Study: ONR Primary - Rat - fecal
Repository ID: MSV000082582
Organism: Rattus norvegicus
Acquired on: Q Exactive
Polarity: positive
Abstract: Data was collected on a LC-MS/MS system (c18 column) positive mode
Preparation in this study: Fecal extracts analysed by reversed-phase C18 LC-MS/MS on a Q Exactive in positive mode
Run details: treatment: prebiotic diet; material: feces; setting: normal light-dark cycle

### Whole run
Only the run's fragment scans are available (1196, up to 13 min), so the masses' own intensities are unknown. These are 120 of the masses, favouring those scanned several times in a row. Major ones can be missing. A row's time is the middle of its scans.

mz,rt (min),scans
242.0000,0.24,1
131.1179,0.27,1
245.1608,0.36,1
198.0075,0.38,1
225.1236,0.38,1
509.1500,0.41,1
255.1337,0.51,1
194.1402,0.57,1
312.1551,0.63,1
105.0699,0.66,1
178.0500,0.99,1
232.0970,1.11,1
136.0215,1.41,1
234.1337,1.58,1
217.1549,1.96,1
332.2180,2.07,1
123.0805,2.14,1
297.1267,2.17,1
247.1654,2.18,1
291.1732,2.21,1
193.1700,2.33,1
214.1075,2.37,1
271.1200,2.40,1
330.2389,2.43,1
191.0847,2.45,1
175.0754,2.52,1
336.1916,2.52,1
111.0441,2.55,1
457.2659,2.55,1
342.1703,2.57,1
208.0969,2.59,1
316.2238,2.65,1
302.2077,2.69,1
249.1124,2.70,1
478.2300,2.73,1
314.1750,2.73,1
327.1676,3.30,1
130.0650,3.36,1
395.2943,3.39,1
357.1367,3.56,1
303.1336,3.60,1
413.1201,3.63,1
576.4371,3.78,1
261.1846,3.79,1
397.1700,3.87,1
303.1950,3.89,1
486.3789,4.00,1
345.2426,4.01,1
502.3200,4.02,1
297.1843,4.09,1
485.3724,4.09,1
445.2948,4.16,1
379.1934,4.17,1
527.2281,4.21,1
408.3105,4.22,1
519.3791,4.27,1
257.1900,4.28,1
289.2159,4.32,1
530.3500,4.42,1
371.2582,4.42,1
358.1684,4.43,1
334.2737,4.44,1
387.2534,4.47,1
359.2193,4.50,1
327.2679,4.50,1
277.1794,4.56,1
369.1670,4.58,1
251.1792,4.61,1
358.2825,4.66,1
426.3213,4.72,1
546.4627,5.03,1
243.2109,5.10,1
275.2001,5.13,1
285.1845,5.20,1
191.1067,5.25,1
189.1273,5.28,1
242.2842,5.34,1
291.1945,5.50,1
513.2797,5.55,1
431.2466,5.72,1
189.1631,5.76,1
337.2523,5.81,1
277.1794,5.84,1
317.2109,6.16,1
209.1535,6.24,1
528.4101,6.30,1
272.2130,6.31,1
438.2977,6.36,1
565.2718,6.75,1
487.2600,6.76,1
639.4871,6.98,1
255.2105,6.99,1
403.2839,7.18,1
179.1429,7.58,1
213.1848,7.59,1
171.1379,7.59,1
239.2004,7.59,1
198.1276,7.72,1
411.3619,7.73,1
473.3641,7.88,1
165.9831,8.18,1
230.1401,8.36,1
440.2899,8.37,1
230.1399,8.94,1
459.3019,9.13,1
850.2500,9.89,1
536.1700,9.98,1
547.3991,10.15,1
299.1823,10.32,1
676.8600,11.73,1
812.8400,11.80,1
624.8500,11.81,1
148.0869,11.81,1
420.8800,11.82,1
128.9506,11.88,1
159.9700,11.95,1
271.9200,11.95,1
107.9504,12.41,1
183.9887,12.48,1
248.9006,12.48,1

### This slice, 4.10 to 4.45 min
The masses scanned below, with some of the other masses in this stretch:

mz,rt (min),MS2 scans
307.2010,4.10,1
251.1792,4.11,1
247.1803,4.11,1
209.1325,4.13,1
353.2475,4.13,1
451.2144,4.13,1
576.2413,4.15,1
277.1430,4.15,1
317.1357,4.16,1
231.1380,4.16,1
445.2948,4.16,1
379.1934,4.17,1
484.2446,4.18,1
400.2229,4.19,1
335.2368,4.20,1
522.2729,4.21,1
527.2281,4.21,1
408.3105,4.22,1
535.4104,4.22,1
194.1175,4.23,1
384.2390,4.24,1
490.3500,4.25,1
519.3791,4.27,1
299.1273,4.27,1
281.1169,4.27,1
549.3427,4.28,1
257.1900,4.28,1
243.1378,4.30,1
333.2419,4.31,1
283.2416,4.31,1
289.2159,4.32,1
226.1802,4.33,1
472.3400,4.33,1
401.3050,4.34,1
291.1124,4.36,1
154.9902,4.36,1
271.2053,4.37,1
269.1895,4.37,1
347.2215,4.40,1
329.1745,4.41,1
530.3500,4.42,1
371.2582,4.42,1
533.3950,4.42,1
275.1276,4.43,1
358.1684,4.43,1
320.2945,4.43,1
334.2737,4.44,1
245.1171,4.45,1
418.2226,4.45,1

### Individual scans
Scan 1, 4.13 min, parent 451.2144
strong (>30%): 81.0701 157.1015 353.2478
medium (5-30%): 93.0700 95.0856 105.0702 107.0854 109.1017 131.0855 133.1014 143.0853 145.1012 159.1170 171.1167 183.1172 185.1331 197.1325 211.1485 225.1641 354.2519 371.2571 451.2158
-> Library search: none. Formula candidates: C24H35O6S+, score 0.78. Top candidate: [M+H]+ of C24H34O6S. Assuming C24H35O6S+: assigned ions: 371.2571 C24H35O3+, 353.2478 C24H33O2+, 225.1641 C17H21+, 211.1485 C16H19+, 197.1325 C15H17+, 185.1331 C14H17+, 183.1172 C14H15+, 171.1167 C13H15+, 159.1170 C12H15+, 157.1015 C12H13+, 145.1012 C11H13+, 143.0853 C11H11+, 133.1014 C10H13+, 131.0855 C10H11+, 109.1017 C8H13+, 107.0854 C8H11+, 105.0702 C8H9+, 95.0856 C7H11+, 93.0700 C7H9+, 81.0701 C6H9+.

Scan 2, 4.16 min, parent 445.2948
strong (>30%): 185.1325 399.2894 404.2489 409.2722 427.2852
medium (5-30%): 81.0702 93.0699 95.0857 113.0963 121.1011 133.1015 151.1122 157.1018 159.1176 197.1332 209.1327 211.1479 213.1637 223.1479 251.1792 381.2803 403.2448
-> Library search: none. No confident formula. Mass differences fit H2O to 427.2852, CH2O2 to 399.2894, CH2O2 + H2O to 381.2803. Fragments with one fitting formula: 159.1176 C12H15+, 157.1018 C12H13+, 151.1122 C10H15O+, 133.1015 C10H13+, 121.1011 C9H13+, 113.0963 C7H13O+, 95.0857 C7H11+, 93.0699 C7H9+, 81.0702 C6H9+.

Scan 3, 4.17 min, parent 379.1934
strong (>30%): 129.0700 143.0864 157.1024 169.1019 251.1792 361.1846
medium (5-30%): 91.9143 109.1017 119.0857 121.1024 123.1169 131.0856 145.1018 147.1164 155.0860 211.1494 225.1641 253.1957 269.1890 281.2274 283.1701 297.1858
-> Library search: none. No confident formula. Fragments with one fitting formula: 169.1019 C13H13+, 155.0860 C12H11+, 147.1164 C11H15+, 145.1018 C11H13+, 131.0856 C10H11+, 129.0700 C10H9+, 123.1169 C9H15+, 119.0857 C9H11+, 109.1017 C8H13+.

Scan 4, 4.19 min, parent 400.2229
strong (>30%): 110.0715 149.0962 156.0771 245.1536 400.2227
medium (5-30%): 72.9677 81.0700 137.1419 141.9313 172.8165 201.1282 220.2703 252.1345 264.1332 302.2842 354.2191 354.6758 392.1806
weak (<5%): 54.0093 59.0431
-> Ion C22H30N3O4+, likely [M+H]+ of C22H29N3O4; structure open.
Structure candidates for C22H29N3O4 [M+H]+, most likely first:
  Cc1cc(C)c2c(c1C)OC(C)(CCC(=O)NC(Cc1cnc[nH]1)C(=O)O)CC2 (in silico) 0.15
  something else 0.85
Peak assignments:
  81.0700: C6H9+
  110.0715: C5H8N3+
  149.0962: C10H13O+
  156.0771: C6H10N3O2+
  201.1282: C14H17O+
  245.1536: C16H21O2+
  252.1345: C12H18N3O3+
  354.2191: C21H28N3O2+ (CH2O2 lost)
  400.2227: precursor

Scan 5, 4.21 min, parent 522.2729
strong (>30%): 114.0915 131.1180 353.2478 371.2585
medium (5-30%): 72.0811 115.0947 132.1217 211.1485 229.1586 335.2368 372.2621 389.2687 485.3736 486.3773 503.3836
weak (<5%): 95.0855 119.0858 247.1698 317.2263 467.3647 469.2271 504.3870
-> Ion formula probably C24H44NO9S+. This scan alone may not settle the call.

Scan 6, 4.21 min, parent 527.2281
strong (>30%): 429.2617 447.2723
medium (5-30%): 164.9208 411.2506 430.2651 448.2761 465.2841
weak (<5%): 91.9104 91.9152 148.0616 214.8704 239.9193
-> Ion C24H40NaO9S+, likely [M+Na]+ of C24H40O9S; structure open.
Peak assignments:
  429.2617: C24H38NaO5+ (H2O4S lost)
  447.2723: C24H40NaO6+ (SO3 lost)

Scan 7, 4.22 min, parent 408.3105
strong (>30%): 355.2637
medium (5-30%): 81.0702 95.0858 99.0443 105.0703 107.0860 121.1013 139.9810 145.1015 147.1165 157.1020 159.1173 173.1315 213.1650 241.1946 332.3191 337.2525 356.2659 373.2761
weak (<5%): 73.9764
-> [M+NH4]+ of C24H38O4; a weak lead is 7alpha-hydroxy-3-oxo-5beta-cholan-24-oate, CC(CCC(=O)O)C1CCC2C3C(O)CC4CC(=O)CCC4(C)C3CCC12C or something close to it.
Peak assignments:
  81.0702: C6H9+
  95.0858: C7H11+
  99.0443: C5H7O2+
  105.0703: C8H9+
  107.0860: C8H11+
  121.1013: C9H13+
  145.1015: C11H13+
  147.1165: C11H15+
  157.1020: C12H13+
  159.1173: C12H15+
  213.1650: C16H21+
  337.2525: C24H33O+
  355.2637: C24H35O2+ (2 H2O + NH3 lost)

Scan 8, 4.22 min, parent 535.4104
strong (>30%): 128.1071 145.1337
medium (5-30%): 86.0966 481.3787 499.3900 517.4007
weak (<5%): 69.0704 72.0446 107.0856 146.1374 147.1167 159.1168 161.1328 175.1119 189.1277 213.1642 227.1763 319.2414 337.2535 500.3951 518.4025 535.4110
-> Ion C31H55N2O5+, likely [M+H]+ of C31H54N2O5; structure open.
Structure candidates for C31H54N2O5 [M+H]+, most likely first:
  CC(=O)NCCCCCNC(=O)CCC(C)C1CCC2C3C(O)C(O)C4CC(O)CCC4(C)C3CCC12C (in silico) 0.20
  something else 0.80
Peak assignments:
  86.0966: C5H12N+
  128.1071: C7H14NO+
  145.1337: C7H17N2O+
  481.3787: C31H49N2O2+ (3 H2O lost)
  499.3900: C31H51N2O3+ (2 H2O lost)
  517.4007: C31H53N2O4+ (H2O lost)
  535.4110: precursor

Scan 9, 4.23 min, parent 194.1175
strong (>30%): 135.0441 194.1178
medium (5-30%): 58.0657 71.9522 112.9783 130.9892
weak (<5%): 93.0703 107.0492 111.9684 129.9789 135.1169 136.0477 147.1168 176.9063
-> Ion C11H16NO2+, likely [M]+ of C11H16NO2; structure open.
Structure candidates for C11H16NO2 [M]+, most likely first:
  (4-carboxyphenyl)methyl-trimethylazanium, C[N+](C)(C)Cc1ccc(C(=O)O)cc1 0.48
  (3-carboxyphenyl)methyl-trimethylazanium, C[N+](C)(C)Cc1cccc(C(=O)O)c1 0.03
  something else 0.49
Peak assignments:
  58.0657: C3H8N+
  135.0441: C8H7O2+ (C3H9N lost)
  194.1178: precursor

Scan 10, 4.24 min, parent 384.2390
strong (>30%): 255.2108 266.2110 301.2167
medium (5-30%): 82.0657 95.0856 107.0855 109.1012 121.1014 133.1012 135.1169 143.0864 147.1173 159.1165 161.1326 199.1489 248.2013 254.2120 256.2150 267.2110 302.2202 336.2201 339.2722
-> Ion formula probably C20H34NO6+. This scan alone may not settle the call.
Peak assignments:
  82.0657: C5H8N+
  95.0856: C7H11+
  107.0855: C8H11+
  109.1012: C8H13+
  121.1014: C9H13+
  133.1012: C10H13+
  135.1169: C10H15+
  143.0864: C11H11+
  147.1173: C11H15+
  159.1165: C12H15+
  161.1326: C12H17+
  199.1489: C15H19+
  248.2013: C16H26NO+
  254.2120: C15H28NO2+
  255.2108: C19H27+
  266.2110: C16H28NO2+

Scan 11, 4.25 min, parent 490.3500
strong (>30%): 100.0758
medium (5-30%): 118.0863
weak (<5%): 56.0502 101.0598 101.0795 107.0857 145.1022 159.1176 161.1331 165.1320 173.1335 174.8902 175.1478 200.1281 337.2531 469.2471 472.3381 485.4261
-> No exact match. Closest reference: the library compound, CC(CCC(=O)NCCCCC(=O)O)C1CCC2C3C(O)CC4CC(O)CCC4(C)C3CCC12C ([M+H]+ 492.3684), shifted by -2.0157 (-H2). 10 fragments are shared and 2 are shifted. Formula C29H47NO5, [M+H]+. The formula is firmer than the structure.
Peak assignments:
  56.0502: C3H6N+
  100.0758: C5H10NO+
  101.0598: C5H9O2+
  107.0857: C8H11+
  118.0863: C5H12NO2+
  145.1022: C11H13+
  159.1176: C12H15+
  161.1331: C12H17+
  173.1335: C13H17+
  175.1478: C13H19+
  200.1281: C10H18NO3+

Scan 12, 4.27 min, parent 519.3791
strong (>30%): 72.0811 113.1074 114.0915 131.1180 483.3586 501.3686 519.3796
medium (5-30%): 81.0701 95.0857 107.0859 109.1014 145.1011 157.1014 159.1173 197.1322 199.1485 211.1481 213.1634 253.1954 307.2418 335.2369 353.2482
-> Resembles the [M+H]+ spectrum of a known compound (CC(=O)NCCCCNC1CCC2(C)C(C1)CC(O)C1C2CC(O)C2(C)C(C(C)CCC(=O)O)CCC12, m/z 521.3949); the precursor differs by -H2. (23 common, 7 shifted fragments) That gives C30H50N2O5 ([M+H]+). The scaffold is a hypothesis.
Peak assignments:
  72.0811: C4H10N+
  81.0701: C6H9+
  95.0857: C7H11+
  107.0859: C8H11+
  109.1014: C8H13+
  114.0915: C6H12NO+
  131.1180: C6H15N2O+
  145.1011: C11H13+
  157.1014: C12H13+
  159.1173: C12H15+
  197.1322: C15H17+
  199.1485: C15H19+
  211.1481: C16H19+
  213.1634: C16H21+
  483.3586: C30H47N2O3+ (2 H2O lost)
  501.3686: C30H49N2O4+ (H2O lost)
  519.3796: precursor

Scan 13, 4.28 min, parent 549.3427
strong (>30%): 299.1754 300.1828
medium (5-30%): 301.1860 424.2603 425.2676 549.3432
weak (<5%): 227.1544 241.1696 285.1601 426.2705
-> Ion formula probably C32H45N4O4+. Class: Tetrapyrroles and derivatives. This scan alone may not settle the call.
Peak assignments:
  299.1754: C18H23N2O2+
  300.1828: C18H24N2O2+•
  424.2603: C25H34N3O3+
  549.3432: precursor

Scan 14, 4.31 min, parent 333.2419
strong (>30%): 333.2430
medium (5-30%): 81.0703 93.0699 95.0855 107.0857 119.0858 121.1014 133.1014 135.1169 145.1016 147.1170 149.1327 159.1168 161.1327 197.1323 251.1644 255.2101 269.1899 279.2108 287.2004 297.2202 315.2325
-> Level 3: C21H32O3 | [M+H]+ | Alfaxalone or isomer | CC(=O)C1CCC2C3CCC4CC(O)CCC4(C)C3C(=O)CC12C.
Peak assignments:
  81.0703: C6H9+
  93.0699: C7H9+
  95.0855: C7H11+
  107.0857: C8H11+
  119.0858: C9H11+
  121.1014: C9H13+
  133.1014: C10H13+
  135.1169: C10H15+
  145.1016: C11H13+
  147.1170: C11H15+
  149.1327: C11H17+
  159.1168: C12H15+
  255.2101: C19H27+ (C2H6O3 lost)
  279.2108: C21H27+ (3 H2O lost)
  315.2325: C21H31O2+ (H2O lost)
  333.2430: precursor

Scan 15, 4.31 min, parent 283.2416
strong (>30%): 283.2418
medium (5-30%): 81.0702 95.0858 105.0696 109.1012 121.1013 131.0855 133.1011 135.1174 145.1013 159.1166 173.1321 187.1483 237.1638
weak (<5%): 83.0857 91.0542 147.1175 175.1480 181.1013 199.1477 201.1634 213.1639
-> The ion is C21H31+.
Structure candidates for C21H34O2 [M+H-2H2O]+, most likely first:
  C=CC1CCC2C3C(O)CC4CC(O)CCC4(C)C3CCC12C 0.08
  C=CC1CCC2C3CCC4CC(O)CCC4(C)C3CC(O)C12C 0.08
  pregnenediol, CC(O)C1CCC2C3CC=C4CC(O)CCC4(C)C3CCC12C 0.05
  something else 0.79
Peak assignments:
  81.0702: C6H9+
  83.0857: C6H11+
  91.0542: C7H7+
  95.0858: C7H11+
  105.0696: C8H9+
  109.1012: C8H13+
  121.1013: C9H13+
  131.0855: C10H11+
  133.1011: C10H13+
  135.1174: C10H15+
  145.1013: C11H13+
  147.1175: C11H15+
  159.1166: C12H15+
  173.1321: C13H17+
  175.1480: C13H19+
  187.1483: C14H19+ (C7H12 lost)
  199.1477: C15H19+ (C6H12 lost)
  201.1634: C15H21+ (C6H10 lost)
  213.1639: C16H21+ (C5H10 lost)
  283.2418: precursor

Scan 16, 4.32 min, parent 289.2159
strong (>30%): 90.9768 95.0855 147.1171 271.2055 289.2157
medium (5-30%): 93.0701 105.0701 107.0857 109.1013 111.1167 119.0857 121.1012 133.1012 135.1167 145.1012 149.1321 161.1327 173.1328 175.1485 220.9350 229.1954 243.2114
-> The ion is C19H29O2+.
Structure candidates, most likely first:
  Oxandrolone, CC12COC(=O)CC1CCC1C2CCC2(C)C1CCC2(C)O as [M+H-H2O]+ 0.11
  CC1CCC2C3CCC4CC(=O)OC(O)C4(C)C3CCC12C as [M+H-H2O]+ 0.06
  CC12CCC(=O)OC1CCC1C2CCC2(C)C1CCC2(C)O as [M+H-H2O]+ 0.03
  CC12CC(=O)C3C(CCC4CCCCC43C)C1CCC2=O as [M+H]+ 0.03
  something else 0.77
Peak assignments:
  93.0701: C7H9+
  95.0855: C7H11+
  105.0701: C8H9+
  107.0857: C8H11+
  109.1013: C8H13+
  111.1167: C8H15+
  119.0857: C9H11+
  121.1012: C9H13+
  133.1012: C10H13+
  135.1167: C10H15+
  145.1012: C11H13+
  147.1171: C11H15+
  149.1321: C11H17+
  161.1327: C12H17+
  173.1328: C13H17+
  175.1485: C13H19+
  229.1954: C17H25+ (C2H4O2 lost)
  243.2114: C18H27+ (CH2O2 lost)
  271.2055: C19H27O+ (H2O lost)
  289.2157: precursor

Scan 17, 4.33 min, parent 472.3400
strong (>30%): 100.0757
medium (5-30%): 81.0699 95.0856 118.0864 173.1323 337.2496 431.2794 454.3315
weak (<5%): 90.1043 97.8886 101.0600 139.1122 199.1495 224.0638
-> Comes out with scan 11, and the two masses fit one molecule, C29H47NO5, as [M+H]+ there and [M+H-H2O]+ here. Without that clue: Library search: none. Formula candidates: C22H51NO7P+, score 0.33; C27H47NNaO4+, score 0.14. Fragments with one fitting formula: 173.1323 C13H17+, 118.0864 C5H12NO2+, 100.0757 C5H10NO+, 95.0856 C7H11+, 81.0699 C6H9+.

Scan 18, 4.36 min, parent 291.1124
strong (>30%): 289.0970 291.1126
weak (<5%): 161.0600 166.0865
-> Ion formula probably C18H15N2O2+. This scan alone may not settle the call.

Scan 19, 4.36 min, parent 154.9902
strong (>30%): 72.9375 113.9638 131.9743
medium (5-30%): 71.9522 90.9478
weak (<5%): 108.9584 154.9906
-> Likely inorganic or metal-containing ion.

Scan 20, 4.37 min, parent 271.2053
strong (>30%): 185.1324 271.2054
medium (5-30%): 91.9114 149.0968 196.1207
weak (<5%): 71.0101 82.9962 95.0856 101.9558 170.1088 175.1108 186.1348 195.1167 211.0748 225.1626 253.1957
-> The ion is C19H27O+. This scan alone may not settle the call.
Peak assignments:
  149.0968: C10H13O+
  185.1324: C14H17+ (C5H10O lost)
  253.1957: C19H25+ (H2O lost)
  271.2054: precursor

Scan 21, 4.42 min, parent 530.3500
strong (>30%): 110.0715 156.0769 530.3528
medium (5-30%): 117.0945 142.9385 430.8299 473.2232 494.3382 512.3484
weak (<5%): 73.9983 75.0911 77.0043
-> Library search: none. No confident formula. Fragments with one fitting formula: 156.0769 C6H10N3O2+, 110.0715 C5H8N3+, 75.0911 C3H11N2+.

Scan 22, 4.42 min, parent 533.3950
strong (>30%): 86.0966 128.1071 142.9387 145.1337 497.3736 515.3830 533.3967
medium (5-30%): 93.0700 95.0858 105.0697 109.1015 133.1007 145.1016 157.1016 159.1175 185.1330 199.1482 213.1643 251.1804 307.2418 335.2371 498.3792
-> Ion C31H53N2O5+, likely [M+H]+ of C31H52N2O5; structure open.
Structure candidates for C31H52N2O5 [M+H]+, most likely first:
  CC(=O)NCCCCCNC(=O)C=CC(C)C1CCC2C3C(O)C(O)C4CC(O)CCC4(C)C3CCC12C (in silico) 0.12
  CC(=O)NCCCCCNC(=O)CCC(C)C1CCC2C3C(O)CC4CC(=O)CCC4(C)C3CC(O)C12C (in silico) 0.10
  something else 0.78
Peak assignments:
  86.0966: C5H12N+
  93.0700: C7H9+
  95.0858: C7H11+
  105.0697: C8H9+
  109.1015: C8H13+
  128.1071: C7H14NO+
  133.1007: C10H13+
  145.1016: C11H13+
  145.1337: C7H17N2O+
  157.1016: C12H13+
  159.1175: C12H15+
  185.1330: C14H17+
  199.1482: C15H19+
  213.1643: C16H21+
  251.1804: C19H23+
  497.3736: C31H49N2O3+ (2 H2O lost)
  515.3830: C31H51N2O4+ (H2O lost)
  533.3967: precursor

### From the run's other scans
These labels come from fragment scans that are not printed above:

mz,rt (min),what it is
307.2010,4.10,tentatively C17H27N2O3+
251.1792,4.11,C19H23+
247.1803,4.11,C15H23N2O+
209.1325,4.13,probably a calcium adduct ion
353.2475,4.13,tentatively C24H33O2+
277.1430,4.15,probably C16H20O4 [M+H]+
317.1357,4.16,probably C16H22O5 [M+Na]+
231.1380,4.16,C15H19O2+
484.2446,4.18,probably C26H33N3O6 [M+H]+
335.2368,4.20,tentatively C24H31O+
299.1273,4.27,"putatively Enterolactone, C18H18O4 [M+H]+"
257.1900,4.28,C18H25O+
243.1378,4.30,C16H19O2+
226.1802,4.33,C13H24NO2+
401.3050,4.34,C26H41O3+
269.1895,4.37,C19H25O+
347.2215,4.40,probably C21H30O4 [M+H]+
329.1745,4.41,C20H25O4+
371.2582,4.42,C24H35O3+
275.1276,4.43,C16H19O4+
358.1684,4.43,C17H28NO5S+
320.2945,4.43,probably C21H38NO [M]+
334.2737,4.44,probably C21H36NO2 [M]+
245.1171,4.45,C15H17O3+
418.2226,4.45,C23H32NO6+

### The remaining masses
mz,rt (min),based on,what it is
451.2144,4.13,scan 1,unassigned
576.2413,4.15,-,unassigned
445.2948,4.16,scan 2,unassigned
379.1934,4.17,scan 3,unassigned
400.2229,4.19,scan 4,probably C22H29N3O4 [M+H]+
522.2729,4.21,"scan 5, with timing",probably [M+NH4]+ of the molecule that gives 527.2281 (C24H40O9S)
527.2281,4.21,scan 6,probably C24H40O9S [M+Na]+
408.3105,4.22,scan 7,"tentatively 7alpha-hydroxy-3-oxo-5beta-cholan-24-oate or an isomer, C24H38O4 [M+NH4]+"
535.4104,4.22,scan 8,probably C31H54N2O5 [M+H]+
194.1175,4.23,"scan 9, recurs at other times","probably C11H16NO2 [M]+ (perhaps background, or a peak's tail)"
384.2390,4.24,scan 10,tentatively C20H34NO6+
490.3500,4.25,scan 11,probably C29H47NO5 [M+H]+
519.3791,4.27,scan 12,probably C30H50N2O5 [M+H]+
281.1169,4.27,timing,probably [M+H-H2O]+ of the molecule that gives 299.1273 (putatively Enterolactone)
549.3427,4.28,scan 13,tentatively C32H45N4O4+
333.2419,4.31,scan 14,"tentatively Alfaxalone or an isomer, C21H32O3 [M+H]+"
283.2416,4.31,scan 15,C21H31+
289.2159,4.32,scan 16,C19H29O2+
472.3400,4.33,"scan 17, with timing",probably [M+H-H2O]+ of the molecule that gives 490.3500 (C29H47NO5)
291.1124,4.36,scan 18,tentatively C18H15N2O2+
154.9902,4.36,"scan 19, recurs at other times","probably an inorganic or metal-containing ion (perhaps background, or a peak's tail)"
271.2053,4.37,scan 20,probably C19H27O+
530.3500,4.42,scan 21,unassigned
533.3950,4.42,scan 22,probably C31H52N2O5 [M+H]+

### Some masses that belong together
- At 4.21 min, 2 masses probably come from one molecule, C24H40O9S: 527.2281 [M+Na]+ and 522.2729 [M+NH4]+.
- At 4.25 min, 2 masses probably come from one molecule, C29H47NO5: 490.3500 [M+H]+ and 472.3400 [M+H-H2O]+.
- At 4.27 min, 2 masses probably come from one molecule, putatively Enterolactone (C18H18O4): 299.1273 [M+H]+ and 281.1169 [M+H-H2O]+.